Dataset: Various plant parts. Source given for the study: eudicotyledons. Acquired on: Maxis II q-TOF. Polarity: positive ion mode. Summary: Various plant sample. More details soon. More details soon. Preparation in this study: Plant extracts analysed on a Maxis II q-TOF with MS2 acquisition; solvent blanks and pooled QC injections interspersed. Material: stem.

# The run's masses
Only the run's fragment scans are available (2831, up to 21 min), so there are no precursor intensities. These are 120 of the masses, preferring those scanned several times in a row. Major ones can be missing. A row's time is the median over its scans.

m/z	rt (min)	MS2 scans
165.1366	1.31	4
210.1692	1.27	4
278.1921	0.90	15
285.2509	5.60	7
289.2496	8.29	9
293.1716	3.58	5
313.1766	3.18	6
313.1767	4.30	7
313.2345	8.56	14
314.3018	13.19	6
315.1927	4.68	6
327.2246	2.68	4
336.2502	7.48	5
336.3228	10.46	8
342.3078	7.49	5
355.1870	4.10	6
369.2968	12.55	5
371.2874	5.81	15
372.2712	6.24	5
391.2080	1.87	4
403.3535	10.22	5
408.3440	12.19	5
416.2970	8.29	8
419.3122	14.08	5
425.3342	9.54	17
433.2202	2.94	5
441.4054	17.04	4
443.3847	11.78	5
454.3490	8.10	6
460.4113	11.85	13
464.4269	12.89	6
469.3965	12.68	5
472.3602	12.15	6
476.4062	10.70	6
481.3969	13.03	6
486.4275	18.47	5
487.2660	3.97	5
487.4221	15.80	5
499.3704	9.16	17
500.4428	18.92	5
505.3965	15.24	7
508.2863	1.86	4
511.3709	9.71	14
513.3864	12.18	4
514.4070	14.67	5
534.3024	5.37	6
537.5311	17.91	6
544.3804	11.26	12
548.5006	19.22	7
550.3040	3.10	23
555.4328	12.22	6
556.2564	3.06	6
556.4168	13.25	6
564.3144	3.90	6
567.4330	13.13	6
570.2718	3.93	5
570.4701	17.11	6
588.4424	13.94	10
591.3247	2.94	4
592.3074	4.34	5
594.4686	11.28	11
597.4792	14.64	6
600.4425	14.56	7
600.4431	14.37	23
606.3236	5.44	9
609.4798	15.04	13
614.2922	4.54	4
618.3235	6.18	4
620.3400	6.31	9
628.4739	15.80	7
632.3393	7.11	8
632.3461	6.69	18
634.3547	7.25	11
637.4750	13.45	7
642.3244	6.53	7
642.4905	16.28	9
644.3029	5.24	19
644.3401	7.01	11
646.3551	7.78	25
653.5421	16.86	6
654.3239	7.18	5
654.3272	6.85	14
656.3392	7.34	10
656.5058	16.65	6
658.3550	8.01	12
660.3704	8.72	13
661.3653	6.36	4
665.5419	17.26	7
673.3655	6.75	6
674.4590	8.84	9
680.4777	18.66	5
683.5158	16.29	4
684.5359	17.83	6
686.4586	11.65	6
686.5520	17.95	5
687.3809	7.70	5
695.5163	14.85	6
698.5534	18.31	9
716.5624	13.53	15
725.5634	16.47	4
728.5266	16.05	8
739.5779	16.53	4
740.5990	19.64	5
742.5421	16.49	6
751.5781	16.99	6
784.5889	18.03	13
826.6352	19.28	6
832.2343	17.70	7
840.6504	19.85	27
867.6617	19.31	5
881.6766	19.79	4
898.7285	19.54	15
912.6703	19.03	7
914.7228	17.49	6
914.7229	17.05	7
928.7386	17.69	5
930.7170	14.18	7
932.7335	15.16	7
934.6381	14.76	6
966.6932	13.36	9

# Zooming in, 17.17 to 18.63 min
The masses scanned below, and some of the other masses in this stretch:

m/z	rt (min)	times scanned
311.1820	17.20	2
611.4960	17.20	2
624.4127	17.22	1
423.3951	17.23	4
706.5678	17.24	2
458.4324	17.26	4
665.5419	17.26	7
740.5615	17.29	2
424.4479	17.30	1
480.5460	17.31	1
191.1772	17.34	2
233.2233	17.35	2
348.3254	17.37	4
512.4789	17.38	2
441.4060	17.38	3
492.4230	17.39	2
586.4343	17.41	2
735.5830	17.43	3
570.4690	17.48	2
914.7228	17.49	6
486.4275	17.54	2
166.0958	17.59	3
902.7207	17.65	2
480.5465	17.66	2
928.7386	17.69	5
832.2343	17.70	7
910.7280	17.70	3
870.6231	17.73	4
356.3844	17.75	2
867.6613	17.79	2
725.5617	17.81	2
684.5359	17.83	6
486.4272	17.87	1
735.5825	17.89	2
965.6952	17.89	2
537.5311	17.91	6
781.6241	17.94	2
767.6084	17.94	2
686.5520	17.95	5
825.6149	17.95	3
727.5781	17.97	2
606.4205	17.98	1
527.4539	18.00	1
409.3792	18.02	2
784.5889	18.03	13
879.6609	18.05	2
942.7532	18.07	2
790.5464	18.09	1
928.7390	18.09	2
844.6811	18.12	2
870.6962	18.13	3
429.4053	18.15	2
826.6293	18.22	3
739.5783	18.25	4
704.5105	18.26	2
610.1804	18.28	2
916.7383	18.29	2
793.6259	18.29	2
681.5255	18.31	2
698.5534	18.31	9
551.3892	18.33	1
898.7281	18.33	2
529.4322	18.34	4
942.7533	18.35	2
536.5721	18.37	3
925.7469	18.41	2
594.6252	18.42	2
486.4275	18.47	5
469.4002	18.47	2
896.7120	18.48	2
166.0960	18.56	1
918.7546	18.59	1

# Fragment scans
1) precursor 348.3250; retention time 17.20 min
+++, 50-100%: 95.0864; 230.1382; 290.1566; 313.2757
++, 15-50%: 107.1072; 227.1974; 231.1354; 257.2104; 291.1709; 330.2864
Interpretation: Low-mass fragments fit 95.0864 C7H11+. Formula: undetermined. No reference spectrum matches.

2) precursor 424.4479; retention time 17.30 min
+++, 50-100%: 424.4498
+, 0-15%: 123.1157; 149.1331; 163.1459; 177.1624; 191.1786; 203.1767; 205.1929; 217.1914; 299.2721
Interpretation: Low-mass fragments fit 149.1331 C11H17+. Formula candidates: C28H58NO+ 0.39. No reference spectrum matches.

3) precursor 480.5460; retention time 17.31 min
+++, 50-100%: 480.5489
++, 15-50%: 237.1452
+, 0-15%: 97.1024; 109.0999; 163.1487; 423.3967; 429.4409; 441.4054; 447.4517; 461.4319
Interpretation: Low-mass fragments fit 163.1487 C12H19+, 97.1024 C7H13+. Formula: undetermined. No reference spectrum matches.

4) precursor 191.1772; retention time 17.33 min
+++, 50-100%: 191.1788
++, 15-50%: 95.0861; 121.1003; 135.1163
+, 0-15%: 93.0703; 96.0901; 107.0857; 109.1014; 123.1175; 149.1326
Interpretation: Ion formula C14H23+; adduct and structure open. Estimated probability 1.00.
Fragment ions: 93.0703 C7H9+ (loss of C7H14); 95.0861 C7H11+ (loss of C7H12); 107.0857 C8H11+ (loss of C6H12); 109.1014 C8H13+ (loss of C6H10); 121.1003 C9H13+ (loss of C5H10); 123.1175 C9H15+ (loss of C5H8); 135.1163 C10H15+ (loss of C4H8); 149.1326 C11H17+ (loss of C3H6); 191.1788 precursor

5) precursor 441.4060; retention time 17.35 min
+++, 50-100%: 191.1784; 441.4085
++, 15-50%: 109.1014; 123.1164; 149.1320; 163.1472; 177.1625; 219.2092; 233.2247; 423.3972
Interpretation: Ion C31H53O+, likely [M+H]+ of C31H52O; structure open. Estimated probability 0.92. Class: Prenol lipids.
Fragment ions: 109.1014 C8H13+; 123.1164 C9H15+; 149.1320 C11H17+; 163.1472 C12H19+; 177.1625 C13H21+; 191.1784 C14H23+; 219.2092 C16H27+; 233.2247 C17H29+; 423.3972 C31H51+ (loss of H2O); 441.4085 precursor

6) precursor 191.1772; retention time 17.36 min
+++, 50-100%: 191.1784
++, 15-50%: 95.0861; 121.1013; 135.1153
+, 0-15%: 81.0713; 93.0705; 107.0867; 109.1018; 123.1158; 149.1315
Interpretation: Ion formula C14H23+; adduct and structure open. Estimated probability 1.00.
Fragment ions: 81.0713 C6H9+; 93.0705 C7H9+ (loss of C7H14); 95.0861 C7H11+ (loss of C7H12); 107.0867 C8H11+ (loss of C6H12); 109.1018 C8H13+ (loss of C6H10); 121.1013 C9H13+ (loss of C5H10); 123.1158 C9H15+ (loss of C5H8); 135.1153 C10H15+ (loss of C4H8); 149.1315 C11H17+ (loss of C3H6); 191.1784 precursor

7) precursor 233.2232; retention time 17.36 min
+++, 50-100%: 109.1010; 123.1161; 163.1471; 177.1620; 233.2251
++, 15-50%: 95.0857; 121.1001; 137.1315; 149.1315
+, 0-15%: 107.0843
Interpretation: Ion formula probably C17H29+. Estimated probability 0.85.
Fragment ions: 95.0857 C7H11+; 107.0843 C8H11+; 109.1010 C8H13+; 121.1001 C9H13+; 123.1161 C9H15+; 137.1315 C10H17+ (loss of C7H12); 149.1315 C11H17+ (loss of C6H12); 163.1471 C12H19+ (loss of C5H10); 177.1620 C13H21+ (loss of C4H8); 233.2251 precursor

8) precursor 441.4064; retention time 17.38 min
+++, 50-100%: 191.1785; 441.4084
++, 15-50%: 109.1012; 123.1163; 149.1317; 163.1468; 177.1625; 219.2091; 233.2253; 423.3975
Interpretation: Ion formula C31H53O+; adduct and structure open. Estimated probability 1.00. Class: Prenol lipids.
Fragment ions: 109.1012 C8H13+; 123.1163 C9H15+; 149.1317 C11H17+; 163.1468 C12H19+; 177.1625 C13H21+; 191.1785 C14H23+; 219.2091 C16H27+; 233.2253 C17H29+; 423.3975 C31H51+ (loss of H2O); 441.4084 precursor

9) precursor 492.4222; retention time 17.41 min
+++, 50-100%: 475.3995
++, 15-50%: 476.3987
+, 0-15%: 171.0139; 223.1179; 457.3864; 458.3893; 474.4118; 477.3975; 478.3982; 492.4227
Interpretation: Formula candidates: C27H58NO6+ 0.71; C31H58NOS+ 0.12. Under C27H58NO6+: assigned product ions: 476.3987 C26H54NO6+, 475.3995 C27H55O6+, 457.3864 C27H53O5+. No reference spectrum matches.

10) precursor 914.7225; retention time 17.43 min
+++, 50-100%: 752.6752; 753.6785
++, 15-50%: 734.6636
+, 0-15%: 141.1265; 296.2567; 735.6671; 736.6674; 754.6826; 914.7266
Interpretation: Ion formula C57H97NNaO6+; adduct and structure open. This ion alone may not settle the call. Estimated probability 0.92.

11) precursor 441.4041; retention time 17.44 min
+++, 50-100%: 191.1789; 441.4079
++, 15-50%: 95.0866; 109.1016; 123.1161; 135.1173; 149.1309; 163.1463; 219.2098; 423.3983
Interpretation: Ion C31H53O+, likely [M+H]+ of C31H52O; structure open. A better scan would help confirm this. Estimated probability 0.82.
Fragment ions: 95.0866 C7H11+; 109.1016 C8H13+; 123.1161 C9H15+; 135.1173 C10H15+; 149.1309 C11H17+; 163.1463 C12H19+; 191.1789 C14H23+; 219.2098 C16H27+; 423.3983 C31H51+ (loss of H2O); 441.4079 precursor

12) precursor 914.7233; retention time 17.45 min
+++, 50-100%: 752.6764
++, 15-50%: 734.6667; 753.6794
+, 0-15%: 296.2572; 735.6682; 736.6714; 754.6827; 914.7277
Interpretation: Ion formula C57H97NNaO6+; adduct and structure open. This ion alone may not settle the call. Estimated probability 0.90.

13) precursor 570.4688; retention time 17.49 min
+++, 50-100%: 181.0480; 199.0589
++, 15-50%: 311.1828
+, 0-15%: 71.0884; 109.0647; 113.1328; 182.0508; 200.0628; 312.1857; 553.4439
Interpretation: Ion C33H64NO6+, likely [M+NH4]+ of C33H60O6; structure open. Estimated probability 0.83.
Chance of each structure for C33H60O6 [M+NH4]+: tris(2-ethylhexyl) cyclohexane-1,2,4-tricarboxylate, CCCCC(CC)COC(=O)C1CCC(C(=O)OCC(CC)CCCC)C(C(=O)OCC(CC)CCCC)C1, p=0.16; tris(2-ethylhexyl) cyclohexane-1,2,3-tricarboxylate, CCCCC(CC)COC(=O)C1CCCC(C(=O)OCC(CC)CCCC)C1C(=O)OCC(CC)CCCC, p=0.09; tris(2-ethylhexyl) cyclohexane-1,3,5-tricarboxylate, CCCCC(CC)COC(=O)C1CC(C(=O)OCC(CC)CCCC)CC(C(=O)OCC(CC)CCCC)C1, p=0.07; trioctyl cyclohexane-1,3,5-tricarboxylate, CCCCCCCCOC(=O)C1CC(C(=O)OCCCCCCCC)CC(C(=O)OCCCCCCCC)C1, p=0.06; tris(6-methylheptyl) cyclohexane-1,2,3-tricarboxylate, CC(C)CCCCCOC(=O)C1CCCC(C(=O)OCCCCCC(C)C)C1C(=O)OCCCCCC(C)C, p=0.05; none of these, p=0.57
Fragment ions: 109.0647 C7H9O+; 113.1328 C8H17+; 181.0480 C9H9O4+; 199.0589 C9H11O5+; 311.1828 C17H27O5+

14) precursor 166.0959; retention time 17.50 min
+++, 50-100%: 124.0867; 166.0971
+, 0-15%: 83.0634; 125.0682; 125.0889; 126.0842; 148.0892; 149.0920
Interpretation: Ion C8H12N3O+, likely [M+H]+ of C8H11N3O; structure open. A better scan would help confirm this. Estimated probability 0.76.
Fragment ions: 124.0867 C6H10N3+ (loss of C2H2O); 166.0971 precursor

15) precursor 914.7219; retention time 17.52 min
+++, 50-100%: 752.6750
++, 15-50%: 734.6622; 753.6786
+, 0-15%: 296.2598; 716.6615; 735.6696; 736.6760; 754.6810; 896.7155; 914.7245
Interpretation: Ion formula probably C57H97NNaO6+. This ion alone may not settle the call. Estimated probability 0.89.

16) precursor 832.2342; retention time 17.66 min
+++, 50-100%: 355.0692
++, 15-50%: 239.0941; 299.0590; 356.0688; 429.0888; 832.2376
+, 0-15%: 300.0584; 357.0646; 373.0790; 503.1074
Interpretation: Reads as siloxane background ion. Estimated probability 0.95.

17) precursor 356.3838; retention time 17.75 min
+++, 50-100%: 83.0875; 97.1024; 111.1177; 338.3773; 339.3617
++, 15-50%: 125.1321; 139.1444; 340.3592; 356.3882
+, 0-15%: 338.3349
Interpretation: Low-mass fragments fit 125.1321 C9H17+, 111.1177 C8H15+, 97.1024 C7H13+. Formula: undetermined. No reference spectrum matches.

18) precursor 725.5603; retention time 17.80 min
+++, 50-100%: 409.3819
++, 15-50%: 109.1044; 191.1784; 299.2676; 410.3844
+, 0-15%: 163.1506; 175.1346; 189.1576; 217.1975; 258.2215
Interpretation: Ion formula probably C48H78KO2+. This ion alone may not settle the call. Much of the strong signal is not assigned to this ion.

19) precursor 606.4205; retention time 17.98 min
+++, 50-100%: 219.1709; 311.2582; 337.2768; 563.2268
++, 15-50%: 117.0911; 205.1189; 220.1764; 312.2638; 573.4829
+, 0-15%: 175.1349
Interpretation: Formula: undetermined. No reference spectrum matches.

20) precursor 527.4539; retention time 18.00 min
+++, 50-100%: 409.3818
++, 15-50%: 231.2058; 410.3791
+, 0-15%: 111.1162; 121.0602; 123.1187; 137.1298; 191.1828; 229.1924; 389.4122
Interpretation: Ion formula C34H59N2O2+; adduct and structure open. This ion alone may not settle the call. Estimated probability 0.91.
Fragment ions: 111.1162 C8H15+; 231.2058 C12H27N2O2+; 389.4122 C28H53+; 410.3791 C29H48N+

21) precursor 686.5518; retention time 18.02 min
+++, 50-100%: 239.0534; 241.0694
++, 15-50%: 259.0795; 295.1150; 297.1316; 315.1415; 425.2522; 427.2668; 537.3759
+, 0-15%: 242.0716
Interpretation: Ion formula probably C39H76NO8+. Estimated probability 0.59.
Fragment ions: 239.0534 C11H11O6+; 241.0694 C11H13O6+; 259.0795 C11H15O7+; 295.1150 C15H19O6+; 297.1316 C15H21O6+; 315.1415 C15H23O7+

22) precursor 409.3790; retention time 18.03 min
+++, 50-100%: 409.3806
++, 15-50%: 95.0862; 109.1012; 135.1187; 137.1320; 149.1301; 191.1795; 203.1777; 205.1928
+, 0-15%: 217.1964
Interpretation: Ion formula C30H49+; adduct and structure open. A better scan would help confirm this. Estimated probability 0.93.
Fragment ions: 95.0862 C7H11+; 109.1012 C8H13+; 137.1320 C10H17+; 191.1795 C14H23+; 203.1777 C15H23+; 205.1928 C15H25+; 217.1964 C16H25+; 409.3806 precursor

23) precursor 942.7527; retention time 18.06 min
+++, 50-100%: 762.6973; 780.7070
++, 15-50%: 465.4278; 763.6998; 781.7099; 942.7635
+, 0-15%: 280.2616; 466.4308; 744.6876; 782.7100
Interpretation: A weak lead: HexCer 48:2;O5, C54H103NO11, [M+H]+. Estimated probability 0.51.
Fragment ions: 280.2616 C18H34NO+; 465.4278 C30H57O3+; 744.6876 C48H90NO4+; 762.6973 C48H92NO5+; 780.7070 C48H94NO6+; 942.7635 precursor

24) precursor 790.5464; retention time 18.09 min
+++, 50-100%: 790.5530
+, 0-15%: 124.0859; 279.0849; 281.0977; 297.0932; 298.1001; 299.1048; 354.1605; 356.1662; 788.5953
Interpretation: Formula: undetermined. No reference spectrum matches.

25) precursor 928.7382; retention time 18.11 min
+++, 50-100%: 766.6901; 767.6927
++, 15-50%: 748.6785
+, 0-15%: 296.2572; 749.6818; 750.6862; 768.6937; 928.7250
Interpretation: Precursor loses C6H10O5 to 766.6901, C6H12O6 to 748.6785. Formula: undetermined. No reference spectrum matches.

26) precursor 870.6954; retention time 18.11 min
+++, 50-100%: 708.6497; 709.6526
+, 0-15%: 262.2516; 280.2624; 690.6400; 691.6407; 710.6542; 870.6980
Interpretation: Ion C50H96NO10+, likely [M+H]+ of C50H95NO10; structure open. Estimated probability 0.78.
Fragment ions: 690.6400 C44H84NO4+; 708.6497 C44H86NO5+; 709.6526 C48H85O3+; 870.6980 precursor

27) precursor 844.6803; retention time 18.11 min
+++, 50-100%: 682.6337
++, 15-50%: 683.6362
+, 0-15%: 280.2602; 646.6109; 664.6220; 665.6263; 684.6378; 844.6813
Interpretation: Ion C48H94NO10+, likely [M+H]+ of C48H93NO10; structure open. Estimated probability 0.96. Class: Sphingolipids.
Fragment ions: 280.2602 C18H34NO+; 664.6220 C42H82NO4+; 682.6337 C42H84NO5+; 844.6813 precursor

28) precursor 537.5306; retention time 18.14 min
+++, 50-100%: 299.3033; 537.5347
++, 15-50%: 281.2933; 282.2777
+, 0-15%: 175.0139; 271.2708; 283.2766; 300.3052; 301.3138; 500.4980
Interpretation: Tentatively N-[2-(hexadecanoylamino)ethyl]hexadecanamide, CCCCCCCCCCCCCCCC(=O)NCCNC(=O)CCCCCCCCCCCCCCC or a related isomer (C34H68N2O2, [M+H]+). Estimated probability 0.65. Class: Fatty Acyls.
Fragment ions: 281.2933 C18H37N2+; 282.2777 C18H36NO+; 283.2766 C17H35N2O+; 299.3033 C18H39N2O+; 537.5347 precursor

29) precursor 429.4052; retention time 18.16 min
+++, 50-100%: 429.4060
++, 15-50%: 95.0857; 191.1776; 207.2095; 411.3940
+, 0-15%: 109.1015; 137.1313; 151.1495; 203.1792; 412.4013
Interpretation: Ion C30H53O+, likely [M+H]+ of C30H52O; structure open. Estimated probability 0.98.
Fragment ions: 95.0857 C7H11+; 109.1015 C8H13+; 137.1313 C10H17+; 151.1495 C11H19+; 191.1776 C14H23+; 203.1792 C15H23+; 207.2095 C15H27+; 411.3940 C30H51+ (loss of H2O); 429.4060 precursor

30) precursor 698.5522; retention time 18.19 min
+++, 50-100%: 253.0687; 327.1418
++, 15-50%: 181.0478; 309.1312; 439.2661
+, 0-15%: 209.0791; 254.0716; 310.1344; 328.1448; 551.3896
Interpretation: Ion C40H76NO8+, likely [M+NH4]+ of C40H72O8; structure open. Estimated probability 0.85.
Fragment ions: 181.0478 C9H9O4+; 209.0791 C11H13O4+; 253.0687 C12H13O6+; 309.1312 C16H21O6+; 327.1418 C16H23O7+

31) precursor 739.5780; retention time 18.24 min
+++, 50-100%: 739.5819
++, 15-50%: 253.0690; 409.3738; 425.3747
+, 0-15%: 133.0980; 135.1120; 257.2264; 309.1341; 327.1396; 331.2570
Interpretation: Formula: undetermined. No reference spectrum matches.

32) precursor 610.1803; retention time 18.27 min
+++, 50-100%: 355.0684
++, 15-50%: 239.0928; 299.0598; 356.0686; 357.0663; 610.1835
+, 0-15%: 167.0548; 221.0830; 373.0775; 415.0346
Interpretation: Reads as siloxane background ion. Estimated probability 0.95.

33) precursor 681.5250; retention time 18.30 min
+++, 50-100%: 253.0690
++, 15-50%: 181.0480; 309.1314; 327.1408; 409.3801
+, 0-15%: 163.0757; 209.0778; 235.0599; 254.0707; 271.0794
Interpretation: Elutes with scan 30, and the two masses fit one molecule, C40H72O8, as [M+NH4]+ there and [M+H]+ here. The ion is then C40H73O8+.
Fragment ions: 163.0757 C10H11O2+; 181.0480 C9H9O4+; 235.0599 C12H11O5+; 253.0690 C12H13O6+; 271.0794 C12H15O7+; 309.1314 C16H21O6+

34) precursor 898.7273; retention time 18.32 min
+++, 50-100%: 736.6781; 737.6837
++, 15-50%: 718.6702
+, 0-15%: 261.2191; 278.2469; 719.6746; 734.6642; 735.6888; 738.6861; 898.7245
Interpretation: Ion formula probably C52H100NO10+. Estimated probability 0.50.
Fragment ions: 718.6702 C46H88NO4+; 734.6642 C46H88NO5+; 736.6781 C46H90NO5+; 737.6837 C50H89O3+; 898.7245 precursor

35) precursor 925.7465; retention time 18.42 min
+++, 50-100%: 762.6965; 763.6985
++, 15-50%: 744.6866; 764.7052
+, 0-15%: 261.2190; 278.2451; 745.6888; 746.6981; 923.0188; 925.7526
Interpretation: Precursor loses C6H10O5 to 763.6985, C6H12O6 to 745.6888. Formula: undetermined. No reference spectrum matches.

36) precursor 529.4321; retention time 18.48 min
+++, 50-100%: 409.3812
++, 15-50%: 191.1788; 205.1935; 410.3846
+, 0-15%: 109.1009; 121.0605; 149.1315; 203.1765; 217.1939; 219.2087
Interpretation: Formula candidates: C28H57N4O5+ 0.08. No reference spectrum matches.

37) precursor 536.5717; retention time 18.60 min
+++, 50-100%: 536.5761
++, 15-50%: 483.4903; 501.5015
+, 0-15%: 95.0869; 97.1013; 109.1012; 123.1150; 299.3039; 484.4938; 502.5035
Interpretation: Low-mass fragments fit 97.1013 C7H13+, 95.0869 C7H11+. Formula: undetermined. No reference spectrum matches.

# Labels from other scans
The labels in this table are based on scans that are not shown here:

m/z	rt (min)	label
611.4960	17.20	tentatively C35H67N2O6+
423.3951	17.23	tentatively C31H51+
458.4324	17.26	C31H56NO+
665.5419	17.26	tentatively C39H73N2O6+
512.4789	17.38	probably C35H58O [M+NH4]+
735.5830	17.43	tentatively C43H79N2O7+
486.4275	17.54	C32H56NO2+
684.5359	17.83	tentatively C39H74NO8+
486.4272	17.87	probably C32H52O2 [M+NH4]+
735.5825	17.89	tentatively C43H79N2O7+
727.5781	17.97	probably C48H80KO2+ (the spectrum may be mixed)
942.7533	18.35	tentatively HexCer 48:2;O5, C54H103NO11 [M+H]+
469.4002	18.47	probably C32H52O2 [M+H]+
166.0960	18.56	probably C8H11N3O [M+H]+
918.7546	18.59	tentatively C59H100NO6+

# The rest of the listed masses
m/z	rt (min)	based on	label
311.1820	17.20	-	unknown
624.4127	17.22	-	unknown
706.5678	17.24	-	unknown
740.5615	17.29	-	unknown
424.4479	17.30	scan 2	unknown
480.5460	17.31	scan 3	unknown
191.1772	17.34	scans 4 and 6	C14H23+
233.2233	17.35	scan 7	tentatively C17H29+
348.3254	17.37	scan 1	unknown
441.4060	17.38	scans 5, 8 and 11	probably C31H52O [M+H]+
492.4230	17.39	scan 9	unknown
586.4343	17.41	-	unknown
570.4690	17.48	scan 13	probably C33H60O6 [M+NH4]+
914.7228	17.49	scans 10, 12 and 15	probably C57H97NNaO6+
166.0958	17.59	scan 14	probably C8H11N3O [M+H]+
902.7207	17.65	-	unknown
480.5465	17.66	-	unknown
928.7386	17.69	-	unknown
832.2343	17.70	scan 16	probably a siloxane background ion
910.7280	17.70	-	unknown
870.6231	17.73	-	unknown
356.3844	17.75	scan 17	unknown
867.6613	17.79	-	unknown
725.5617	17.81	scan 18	tentatively C48H78KO2+ (the spectrum may be mixed)
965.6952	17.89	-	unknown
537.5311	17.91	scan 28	tentatively N-[2-(hexadecanoylamino)ethyl]hexadecanamide or an isomer, C34H68N2O2 [M+H]+, usually a lab contaminant
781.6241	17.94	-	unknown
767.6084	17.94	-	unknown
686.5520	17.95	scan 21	tentatively C39H76NO8+
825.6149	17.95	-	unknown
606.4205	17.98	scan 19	unknown
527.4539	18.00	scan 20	probably C34H59N2O2+
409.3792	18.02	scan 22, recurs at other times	probably C30H49+ (perhaps background, or a peak's tail)
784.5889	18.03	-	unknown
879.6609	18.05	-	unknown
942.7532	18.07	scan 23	tentatively HexCer 48:2;O5, C54H103NO11 [M+H]+
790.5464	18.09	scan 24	unknown
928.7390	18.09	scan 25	unknown
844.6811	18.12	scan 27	probably C48H93NO10 [M+H]+
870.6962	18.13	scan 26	probably C50H95NO10 [M+H]+
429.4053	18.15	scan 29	probably C30H52O [M+H]+
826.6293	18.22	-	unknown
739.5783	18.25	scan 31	unknown
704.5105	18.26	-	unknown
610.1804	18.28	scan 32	probably a siloxane background ion
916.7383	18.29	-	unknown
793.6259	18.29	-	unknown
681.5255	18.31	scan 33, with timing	probably [M+H]+ of the molecule that gives 698.5534 (C40H72O8)
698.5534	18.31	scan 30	probably C40H72O8 [M+NH4]+
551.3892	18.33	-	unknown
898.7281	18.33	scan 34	tentatively C52H100NO10+
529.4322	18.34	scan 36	unknown
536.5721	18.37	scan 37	unknown
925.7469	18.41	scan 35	unknown
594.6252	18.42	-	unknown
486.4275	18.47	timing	probably [M+NH4]+ of the molecule that gives 469.4002 (C32H52O2)
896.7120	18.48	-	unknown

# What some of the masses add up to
- At 18.31 min, 2 masses probably come from one molecule, C40H72O8: 698.5534 [M+NH4]+ and 681.5255 [M+H]+.
- At 18.47 min, 2 masses probably come from one molecule, C32H52O2: 469.4002 [M+H]+ and 486.4275 [M+NH4]+.